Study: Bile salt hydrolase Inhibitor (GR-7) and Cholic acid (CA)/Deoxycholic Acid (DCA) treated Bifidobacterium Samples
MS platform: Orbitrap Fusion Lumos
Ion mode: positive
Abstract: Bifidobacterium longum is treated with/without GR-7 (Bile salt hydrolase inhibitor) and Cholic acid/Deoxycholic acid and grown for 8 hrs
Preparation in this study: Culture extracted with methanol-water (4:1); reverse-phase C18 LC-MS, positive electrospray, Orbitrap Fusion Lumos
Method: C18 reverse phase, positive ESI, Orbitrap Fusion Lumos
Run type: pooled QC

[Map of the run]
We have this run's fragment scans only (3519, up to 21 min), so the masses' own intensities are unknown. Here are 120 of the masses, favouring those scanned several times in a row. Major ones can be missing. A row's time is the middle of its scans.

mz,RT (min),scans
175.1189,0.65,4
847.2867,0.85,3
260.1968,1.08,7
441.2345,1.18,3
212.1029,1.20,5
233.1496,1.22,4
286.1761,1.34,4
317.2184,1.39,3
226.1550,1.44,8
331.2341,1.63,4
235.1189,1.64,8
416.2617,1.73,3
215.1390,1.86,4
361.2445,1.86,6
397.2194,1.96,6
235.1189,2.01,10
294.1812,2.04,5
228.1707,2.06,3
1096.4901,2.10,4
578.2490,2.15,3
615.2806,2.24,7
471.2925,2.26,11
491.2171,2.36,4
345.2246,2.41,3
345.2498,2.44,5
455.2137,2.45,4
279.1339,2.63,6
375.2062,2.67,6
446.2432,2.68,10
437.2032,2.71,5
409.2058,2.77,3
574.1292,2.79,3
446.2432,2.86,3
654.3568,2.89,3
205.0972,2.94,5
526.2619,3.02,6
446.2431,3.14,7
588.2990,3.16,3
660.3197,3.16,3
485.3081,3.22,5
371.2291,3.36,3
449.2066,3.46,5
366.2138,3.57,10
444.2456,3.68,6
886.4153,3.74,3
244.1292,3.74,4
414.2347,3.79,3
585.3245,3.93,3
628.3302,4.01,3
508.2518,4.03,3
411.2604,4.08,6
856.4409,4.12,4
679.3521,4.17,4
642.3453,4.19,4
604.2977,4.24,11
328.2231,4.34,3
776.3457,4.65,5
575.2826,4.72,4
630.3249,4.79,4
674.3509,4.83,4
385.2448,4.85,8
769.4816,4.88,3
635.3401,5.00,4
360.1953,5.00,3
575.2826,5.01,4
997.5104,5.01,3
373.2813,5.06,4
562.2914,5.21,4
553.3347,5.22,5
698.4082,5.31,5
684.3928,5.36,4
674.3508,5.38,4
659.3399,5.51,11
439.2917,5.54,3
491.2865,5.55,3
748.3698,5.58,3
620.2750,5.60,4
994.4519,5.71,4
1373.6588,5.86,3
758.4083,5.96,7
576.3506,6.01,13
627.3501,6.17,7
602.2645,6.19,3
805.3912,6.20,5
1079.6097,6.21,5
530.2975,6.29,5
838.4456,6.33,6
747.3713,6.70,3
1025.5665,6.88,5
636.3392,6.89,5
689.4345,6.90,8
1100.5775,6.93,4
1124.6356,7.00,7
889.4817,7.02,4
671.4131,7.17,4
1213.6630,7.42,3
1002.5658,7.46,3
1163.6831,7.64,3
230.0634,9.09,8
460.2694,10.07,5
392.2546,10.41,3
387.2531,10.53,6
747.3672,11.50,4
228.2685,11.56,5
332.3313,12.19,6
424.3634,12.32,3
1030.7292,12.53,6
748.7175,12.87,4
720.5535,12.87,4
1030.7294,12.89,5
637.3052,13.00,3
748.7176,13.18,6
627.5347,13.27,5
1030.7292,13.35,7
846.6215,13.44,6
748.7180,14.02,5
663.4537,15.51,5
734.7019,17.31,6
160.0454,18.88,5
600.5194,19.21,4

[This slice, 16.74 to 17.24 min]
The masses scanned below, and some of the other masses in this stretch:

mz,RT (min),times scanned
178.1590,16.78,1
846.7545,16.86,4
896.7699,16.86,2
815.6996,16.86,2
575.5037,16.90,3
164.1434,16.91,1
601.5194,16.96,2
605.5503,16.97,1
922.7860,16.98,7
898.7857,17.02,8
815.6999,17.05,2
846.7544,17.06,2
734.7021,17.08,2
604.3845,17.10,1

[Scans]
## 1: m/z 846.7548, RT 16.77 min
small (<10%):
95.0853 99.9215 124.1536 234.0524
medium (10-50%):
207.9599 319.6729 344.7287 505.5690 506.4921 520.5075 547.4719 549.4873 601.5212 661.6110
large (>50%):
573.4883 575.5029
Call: The ion is C53H100NO6+. Class: Glycerolipids.
Peaks:
  661.6110: C43H81O4+
  575.5029: C37H67O4+
  573.4883: C37H65O4+
  549.4873: C35H65O4+
  547.4719: C35H63O4+
  520.5075: C34H66NO2+
  506.4921: C33H64NO2+
  505.5690: C36H73+
  95.0853: C7H11+

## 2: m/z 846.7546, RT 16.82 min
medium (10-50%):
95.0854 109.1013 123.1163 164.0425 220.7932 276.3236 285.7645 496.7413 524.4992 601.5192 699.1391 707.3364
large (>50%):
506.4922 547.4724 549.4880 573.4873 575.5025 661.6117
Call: The ion is C53H100NO6+. Class: Glycerolipids.
Peaks:
  661.6117: C43H81O4+
  601.5192: C39H69O4+
  575.5025: C37H67O4+
  573.4873: C37H65O4+
  549.4880: C35H65O4+
  547.4724: C35H63O4+
  506.4922: C33H64NO2+
  123.1163: C9H15+
  109.1013: C8H13+
  95.0854: C7H11+

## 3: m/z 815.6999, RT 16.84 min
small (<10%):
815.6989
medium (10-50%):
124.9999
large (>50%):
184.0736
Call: [M+H]+ of SM 42:1;O2, C47H95N2O6P (rule-based lipid annotation).
Peaks:
  815.6989: C47H96N2O6P+ (precursor)
  184.0736: C5H15NO4P+
  124.9999: C2H6O4P+

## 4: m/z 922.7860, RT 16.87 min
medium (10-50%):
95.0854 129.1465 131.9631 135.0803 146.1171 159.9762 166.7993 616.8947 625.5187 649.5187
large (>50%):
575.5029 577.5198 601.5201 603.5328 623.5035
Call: The ion is C59H104NO6+. Class: Glycerolipids.
Peaks:
  649.5187: C43H69O4+
  625.5187: C41H69O4+
  623.5035: C41H67O4+
  603.5328: C39H71O4+
  601.5201: C39H69O4+
  577.5198: C37H69O4+
  575.5029: C37H67O4+
  135.0803: C9H11O+
  95.0854: C7H11+

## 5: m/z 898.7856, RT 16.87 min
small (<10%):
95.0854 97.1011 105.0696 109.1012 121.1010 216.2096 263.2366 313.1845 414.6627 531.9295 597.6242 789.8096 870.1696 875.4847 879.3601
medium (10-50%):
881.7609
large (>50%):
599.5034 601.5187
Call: triacylglycerol; TG 54:5; C57H100O6; [M+NH4]+. Only the total of carbons and double bonds is known.
Peaks:
  881.7609: C57H101O6+ (NH3 lost)
  601.5187: C39H69O4+
  599.5034: C39H67O4+
  263.2366: C18H31O+
  109.1012: C8H13+
  95.0854: C7H11+

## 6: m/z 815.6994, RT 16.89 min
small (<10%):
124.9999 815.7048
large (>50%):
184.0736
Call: Level 3: SM 42:1;O2 | C47H95N2O6P | [M+H]+. Sum composition; the individual chains are not resolved.
Peaks:
  815.7048: C47H96N2O6P+ (precursor)
  184.0736: C5H15NO4P+
  124.9999: C2H6O4P+

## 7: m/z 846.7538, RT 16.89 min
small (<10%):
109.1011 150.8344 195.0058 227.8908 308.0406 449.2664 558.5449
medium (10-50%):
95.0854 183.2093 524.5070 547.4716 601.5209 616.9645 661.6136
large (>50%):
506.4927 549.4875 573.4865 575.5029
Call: The ion is C53H100NO6+. Class: Glycerolipids.
Peaks:
  661.6136: C43H81O4+
  575.5029: C37H67O4+
  573.4865: C37H65O4+
  558.5449: C34H72NO4+
  549.4875: C35H65O4+
  547.4716: C35H63O4+
  506.4927: C33H64NO2+
  109.1011: C8H13+
  95.0854: C7H11+

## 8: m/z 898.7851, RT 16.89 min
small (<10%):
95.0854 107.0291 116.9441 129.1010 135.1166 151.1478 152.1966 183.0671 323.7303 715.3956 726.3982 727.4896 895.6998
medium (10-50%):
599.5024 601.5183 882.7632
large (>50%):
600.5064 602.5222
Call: Lipid: TG 54:5 (C57H100O6, [M+NH4]+).
Peaks:
  601.5183: C39H69O4+
  599.5024: C39H67O4+
  151.1478: C11H19+
  135.1166: C10H15+
  95.0854: C7H11+

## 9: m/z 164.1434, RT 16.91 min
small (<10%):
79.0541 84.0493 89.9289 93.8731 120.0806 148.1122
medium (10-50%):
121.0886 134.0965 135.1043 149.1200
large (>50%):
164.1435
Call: Likely formula C11H17N ([M+H]+, ion C11H18N+). Class: Pyridines and derivatives.
Peaks:
  164.1435: C11H18N+ (precursor)
  149.1200: C10H15N+•
  148.1122: C10H14N+ (CH4 lost)
  135.1043: C9H13N+•
  134.0965: C9H12N+ (C2H6 lost)
  121.0886: C8H11N+•
  120.0806: C8H10N+ (C3H8 lost)
  79.0541: C6H7+ (C5H11N lost)

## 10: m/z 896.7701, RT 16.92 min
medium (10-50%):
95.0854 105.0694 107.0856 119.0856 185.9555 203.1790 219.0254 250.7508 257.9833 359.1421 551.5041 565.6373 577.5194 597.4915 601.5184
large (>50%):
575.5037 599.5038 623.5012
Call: Lipid: TG 54:6 (C57H98O6, [M+NH4]+).
Peaks:
  623.5012: C41H67O4+
  601.5184: C39H69O4+
  599.5038: C39H67O4+
  577.5194: C37H69O4+
  575.5037: C37H67O4+
  551.5041: C35H67O4+
  203.1790: C15H23+
  119.0856: C9H11+
  107.0856: C8H11+
  105.0694: C8H9+
  95.0854: C7H11+

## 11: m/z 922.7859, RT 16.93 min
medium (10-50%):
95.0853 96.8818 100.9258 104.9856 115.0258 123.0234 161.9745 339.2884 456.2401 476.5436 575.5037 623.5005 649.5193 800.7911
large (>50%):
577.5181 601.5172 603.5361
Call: The ion is C59H104NO6+. Class: Glycerolipids.
Peaks:
  649.5193: C43H69O4+
  603.5361: C42H69NO+•
  601.5172: C39H69O4+
  577.5181: C37H69O4+
  575.5037: C37H67O4+
  339.2884: C21H39O3+
  95.0853: C7H11+

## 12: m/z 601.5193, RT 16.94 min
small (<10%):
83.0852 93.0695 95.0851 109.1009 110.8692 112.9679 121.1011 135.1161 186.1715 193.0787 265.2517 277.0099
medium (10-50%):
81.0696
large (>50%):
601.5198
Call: Best ion formula, uncertain: C39H69O4+.
Peaks:
  601.5198: C39H69O4+ (precursor)
  265.2517: C18H33O+
  135.1161: C10H15+
  121.1011: C9H13+
  109.1009: C8H13+
  95.0851: C7H11+
  93.0695: C7H9+
  83.0852: C6H11+
  81.0696: C6H9+

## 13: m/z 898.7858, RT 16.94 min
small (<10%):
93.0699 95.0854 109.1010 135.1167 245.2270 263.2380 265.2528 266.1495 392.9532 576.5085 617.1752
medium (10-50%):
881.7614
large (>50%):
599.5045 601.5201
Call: Lipid: TG 54:5 (C57H100O6, [M+NH4]+). Only the total of carbons and double bonds is known.
Peaks:
  601.5201: C39H69O4+
  599.5045: C39H67O4+
  109.1010: C8H13+
  95.0854: C7H11+

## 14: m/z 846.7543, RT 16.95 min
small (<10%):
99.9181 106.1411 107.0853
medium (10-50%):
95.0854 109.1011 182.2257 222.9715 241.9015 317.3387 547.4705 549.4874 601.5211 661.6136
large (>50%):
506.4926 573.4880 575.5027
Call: The ion is C53H100NO6+. Class: Glycerolipids.
Peaks:
  661.6136: C43H81O4+
  575.5027: C37H67O4+
  573.4880: C37H65O4+
  549.4874: C35H65O4+
  547.4705: C35H63O4+
  506.4926: C33H64NO2+
  109.1011: C8H13+
  107.0853: C8H11+
  95.0854: C7H11+

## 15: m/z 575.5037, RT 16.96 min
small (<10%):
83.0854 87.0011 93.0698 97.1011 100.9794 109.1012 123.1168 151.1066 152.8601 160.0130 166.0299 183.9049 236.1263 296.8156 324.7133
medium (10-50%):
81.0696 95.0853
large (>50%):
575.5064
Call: Best ion formula, uncertain: C37H67O4+.
Peaks:
  575.5064: C37H67O4+ (precursor)
  123.1168: C9H15+
  109.1012: C8H13+
  97.1011: C7H13+
  95.0853: C7H11+
  93.0698: C7H9+
  83.0854: C6H11+
  81.0696: C6H9+

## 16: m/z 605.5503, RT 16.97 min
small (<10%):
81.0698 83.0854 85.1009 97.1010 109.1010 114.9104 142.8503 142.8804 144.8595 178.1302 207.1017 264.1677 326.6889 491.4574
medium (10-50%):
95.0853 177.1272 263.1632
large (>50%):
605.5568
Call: Candidate ion formulas, none certain: C39H73O4+, score 0.68. Top candidate: [M+H]+ of C39H72O4. Under C39H73O4+: peaks explained: 263.1632 C16H23O3+, 207.1017 C12H15O3+, 177.1272 C12H17O+, 109.1010 C8H13+, 97.1010 C7H13+, 95.0853 C7H11+, 85.1009 C6H13+, 83.0854 C6H11+, 81.0698 C6H9+.

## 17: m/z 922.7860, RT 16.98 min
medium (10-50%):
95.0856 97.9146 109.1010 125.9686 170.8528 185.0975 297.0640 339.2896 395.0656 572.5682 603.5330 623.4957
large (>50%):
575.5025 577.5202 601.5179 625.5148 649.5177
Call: Best ion formula, uncertain: C59H104NO6+.
Peaks:
  649.5177: C43H69O4+
  603.5330: C39H71O4+
  601.5179: C39H69O4+
  577.5202: C37H69O4+
  575.5025: C37H67O4+
  339.2896: C21H39O3+
  109.1010: C8H13+
  95.0856: C7H11+

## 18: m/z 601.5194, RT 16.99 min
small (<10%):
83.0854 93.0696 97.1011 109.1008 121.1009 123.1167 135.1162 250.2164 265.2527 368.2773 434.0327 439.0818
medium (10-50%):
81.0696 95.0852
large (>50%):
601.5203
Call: The ion is C39H69O4+. Class: Glycerolipids.
Peaks:
  601.5203: C39H69O4+ (precursor)
  265.2527: C18H33O+
  135.1162: C10H15+
  123.1167: C9H15+
  121.1009: C9H13+
  109.1008: C8H13+
  97.1011: C7H13+
  95.0852: C7H11+
  93.0696: C7H9+
  83.0854: C6H11+
  81.0696: C6H9+

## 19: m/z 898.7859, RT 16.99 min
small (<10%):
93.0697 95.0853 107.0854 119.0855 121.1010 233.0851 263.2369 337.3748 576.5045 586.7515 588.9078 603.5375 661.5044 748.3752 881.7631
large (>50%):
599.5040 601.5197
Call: Lipid: TG 54:5 (C57H100O6, [M+NH4]+).
Peaks:
  601.5197: C39H69O4+
  599.5040: C39H67O4+
  263.2369: C18H31O+
  95.0853: C7H11+
  93.0697: C7H9+

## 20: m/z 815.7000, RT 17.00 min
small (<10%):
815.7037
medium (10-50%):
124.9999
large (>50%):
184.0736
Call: SM 42:1;O2, C47H95N2O6P, [M+H]+; sphingomyelin by its class-specific fragments.
Peaks:
  815.7037: C47H96N2O6P+ (precursor)
  184.0736: C5H15NO4P+
  124.9999: C2H6O4P+

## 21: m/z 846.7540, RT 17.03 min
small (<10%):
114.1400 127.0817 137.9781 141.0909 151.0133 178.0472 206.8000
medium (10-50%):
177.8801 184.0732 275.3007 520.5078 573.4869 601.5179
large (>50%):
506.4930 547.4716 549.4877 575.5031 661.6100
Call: The ion is C53H100NO6+. Class: Glycerolipids.
Peaks:
  601.5179: C39H69O4+
  575.5031: C37H67O4+
  573.4869: C37H65O4+
  549.4877: C35H65O4+
  547.4716: C35H63O4+
  520.5078: C34H66NO2+
  506.4930: C33H64NO2+
  141.0909: C8H13O2+

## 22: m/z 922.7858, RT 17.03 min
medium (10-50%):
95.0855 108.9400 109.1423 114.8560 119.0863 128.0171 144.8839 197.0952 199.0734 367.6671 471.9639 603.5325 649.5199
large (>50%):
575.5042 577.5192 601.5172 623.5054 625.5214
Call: triacylglycerol; TG 56:7; C59H100O6; [M+NH4]+. Sum composition; the individual chains are not resolved.
Peaks:
  649.5199: C43H69O4+
  603.5325: C39H71O4+
  601.5172: C39H69O4+
  577.5192: C37H69O4+
  575.5042: C37H67O4+
  197.0952: C14H13O+
  119.0863: C9H11+
  95.0855: C7H11+

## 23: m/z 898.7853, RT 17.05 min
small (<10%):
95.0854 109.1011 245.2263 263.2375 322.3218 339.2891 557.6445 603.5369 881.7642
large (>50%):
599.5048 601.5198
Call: Lipid: TG 54:5 (C57H100O6, [M+NH4]+). Sum composition; the individual chains are not resolved.
Peaks:
  601.5198: C39H69O4+
  263.2375: C18H31O+
  109.1011: C8H13+
  95.0854: C7H11+

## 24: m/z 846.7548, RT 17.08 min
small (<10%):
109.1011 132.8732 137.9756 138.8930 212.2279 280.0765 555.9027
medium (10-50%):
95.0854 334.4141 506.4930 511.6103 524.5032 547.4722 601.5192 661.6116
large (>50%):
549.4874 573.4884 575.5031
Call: The ion is C53H100NO6+. Class: Glycerolipids.
Peaks:
  661.6116: C43H81O4+
  601.5192: C39H69O4+
  575.5031: C37H67O4+
  573.4884: C37H65O4+
  549.4874: C35H65O4+
  547.4722: C35H63O4+
  524.5032: C33H66NO3+
  506.4930: C33H64NO2+
  109.1011: C8H13+
  95.0854: C7H11+

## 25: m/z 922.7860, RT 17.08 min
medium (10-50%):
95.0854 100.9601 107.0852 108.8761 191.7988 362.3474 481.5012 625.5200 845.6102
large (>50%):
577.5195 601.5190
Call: Likely formula C59H100O6 ([M+NH4]+, ion C59H104NO6+). Class: Glycerolipids.
Peaks:
  625.5200: C41H69O4+
  601.5190: C39H69O4+
  577.5195: C37H69O4+
  107.0852: C8H11+
  95.0854: C7H11+

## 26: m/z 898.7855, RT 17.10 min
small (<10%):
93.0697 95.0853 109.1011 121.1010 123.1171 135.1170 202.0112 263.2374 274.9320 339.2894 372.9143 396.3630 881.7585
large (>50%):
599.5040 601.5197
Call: triacylglycerol; TG 54:5; C57H100O6; [M+NH4]+. Sum composition; the individual chains are not resolved.
Peaks:
  881.7585: C57H101O6+ (NH3 lost)
  601.5197: C39H69O4+
  599.5040: C39H67O4+
  263.2374: C18H31O+
  135.1170: C10H15+
  109.1011: C8H13+
  95.0853: C7H11+
  93.0697: C7H9+

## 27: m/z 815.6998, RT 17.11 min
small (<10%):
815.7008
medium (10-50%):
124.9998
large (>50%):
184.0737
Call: [M+H]+ of SM 42:1;O2, C47H95N2O6P (rule-based lipid annotation).
Peaks:
  815.7008: C47H96N2O6P+ (precursor)
  184.0737: C5H15NO4P+
  124.9998: C2H6O4P+

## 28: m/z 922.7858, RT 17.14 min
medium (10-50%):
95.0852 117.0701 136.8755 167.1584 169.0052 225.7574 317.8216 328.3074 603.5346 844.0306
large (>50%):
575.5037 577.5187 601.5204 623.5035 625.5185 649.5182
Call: The ion is C59H104NO6+. Class: Glycerolipids.
Peaks:
  649.5182: C43H69O4+
  625.5185: C41H69O4+
  623.5035: C41H67O4+
  603.5346: C39H71O4+
  601.5204: C42H67NO+•
  577.5187: C37H69O4+
  575.5037: C37H67O4+
  117.0701: C9H9+
  95.0852: C7H11+

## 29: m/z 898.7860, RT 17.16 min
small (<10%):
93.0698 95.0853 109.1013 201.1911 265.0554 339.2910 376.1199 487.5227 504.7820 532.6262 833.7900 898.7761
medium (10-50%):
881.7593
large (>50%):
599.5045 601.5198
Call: [M+NH4]+ of TG 54:5, C57H100O6 (rule-based lipid annotation). Sum composition; the individual chains are not resolved.
Peaks:
  898.7761: C57H104NO6+ (precursor)
  881.7593: C57H101O6+ (NH3 lost)
  601.5198: C39H69O4+
  599.5045: C39H67O4+
  109.1013: C8H13+
  95.0853: C7H11+

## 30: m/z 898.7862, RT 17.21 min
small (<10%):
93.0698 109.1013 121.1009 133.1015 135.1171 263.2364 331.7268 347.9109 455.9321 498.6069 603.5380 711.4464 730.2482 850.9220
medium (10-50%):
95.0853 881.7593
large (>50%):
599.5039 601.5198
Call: Level 3: TG 54:5 | C57H100O6 | [M+NH4]+. Only the total of carbons and double bonds is known.
Peaks:
  881.7593: C57H101O6+ (NH3 lost)
  601.5198: C39H69O4+
  599.5039: C39H67O4+
  263.2364: C18H31O+
  109.1013: C8H13+
  95.0853: C7H11+
  93.0698: C7H9+

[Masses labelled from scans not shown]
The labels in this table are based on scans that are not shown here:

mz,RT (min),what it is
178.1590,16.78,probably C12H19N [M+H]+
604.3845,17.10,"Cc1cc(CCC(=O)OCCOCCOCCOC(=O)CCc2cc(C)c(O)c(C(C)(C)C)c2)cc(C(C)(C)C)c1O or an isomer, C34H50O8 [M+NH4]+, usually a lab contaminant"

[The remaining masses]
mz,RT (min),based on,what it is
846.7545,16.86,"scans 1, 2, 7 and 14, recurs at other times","C53H100NO6+ (perhaps background, or a peak's tail)"
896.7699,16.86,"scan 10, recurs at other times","TG 54:6, C57H98O6 [M+NH4]+ (perhaps background, or a peak's tail)"
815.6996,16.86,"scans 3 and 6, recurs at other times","SM 42:1;O2, C47H95N2O6P [M+H]+ (perhaps background, or a peak's tail)"
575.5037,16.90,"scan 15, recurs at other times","tentatively C37H67O4+ (perhaps background, or a peak's tail)"
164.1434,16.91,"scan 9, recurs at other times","probably C11H17N [M+H]+ (perhaps background, or a peak's tail)"
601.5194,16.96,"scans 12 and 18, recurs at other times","tentatively C39H69O4+ (perhaps background, or a peak's tail)"
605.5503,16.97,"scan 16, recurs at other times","unlabelled (perhaps background, or a peak's tail)"
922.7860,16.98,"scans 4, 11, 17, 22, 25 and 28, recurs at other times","TG 56:7, C59H100O6 [M+NH4]+ (perhaps background, or a peak's tail)"
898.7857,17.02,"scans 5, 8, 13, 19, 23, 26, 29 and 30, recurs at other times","TG 54:5, C57H100O6 [M+NH4]+ (perhaps background, or a peak's tail)"
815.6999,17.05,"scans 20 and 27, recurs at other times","SM 42:1;O2, C47H95N2O6P [M+H]+ (perhaps background, or a peak's tail)"
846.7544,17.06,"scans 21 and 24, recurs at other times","C53H100NO6+ (perhaps background, or a peak's tail)"
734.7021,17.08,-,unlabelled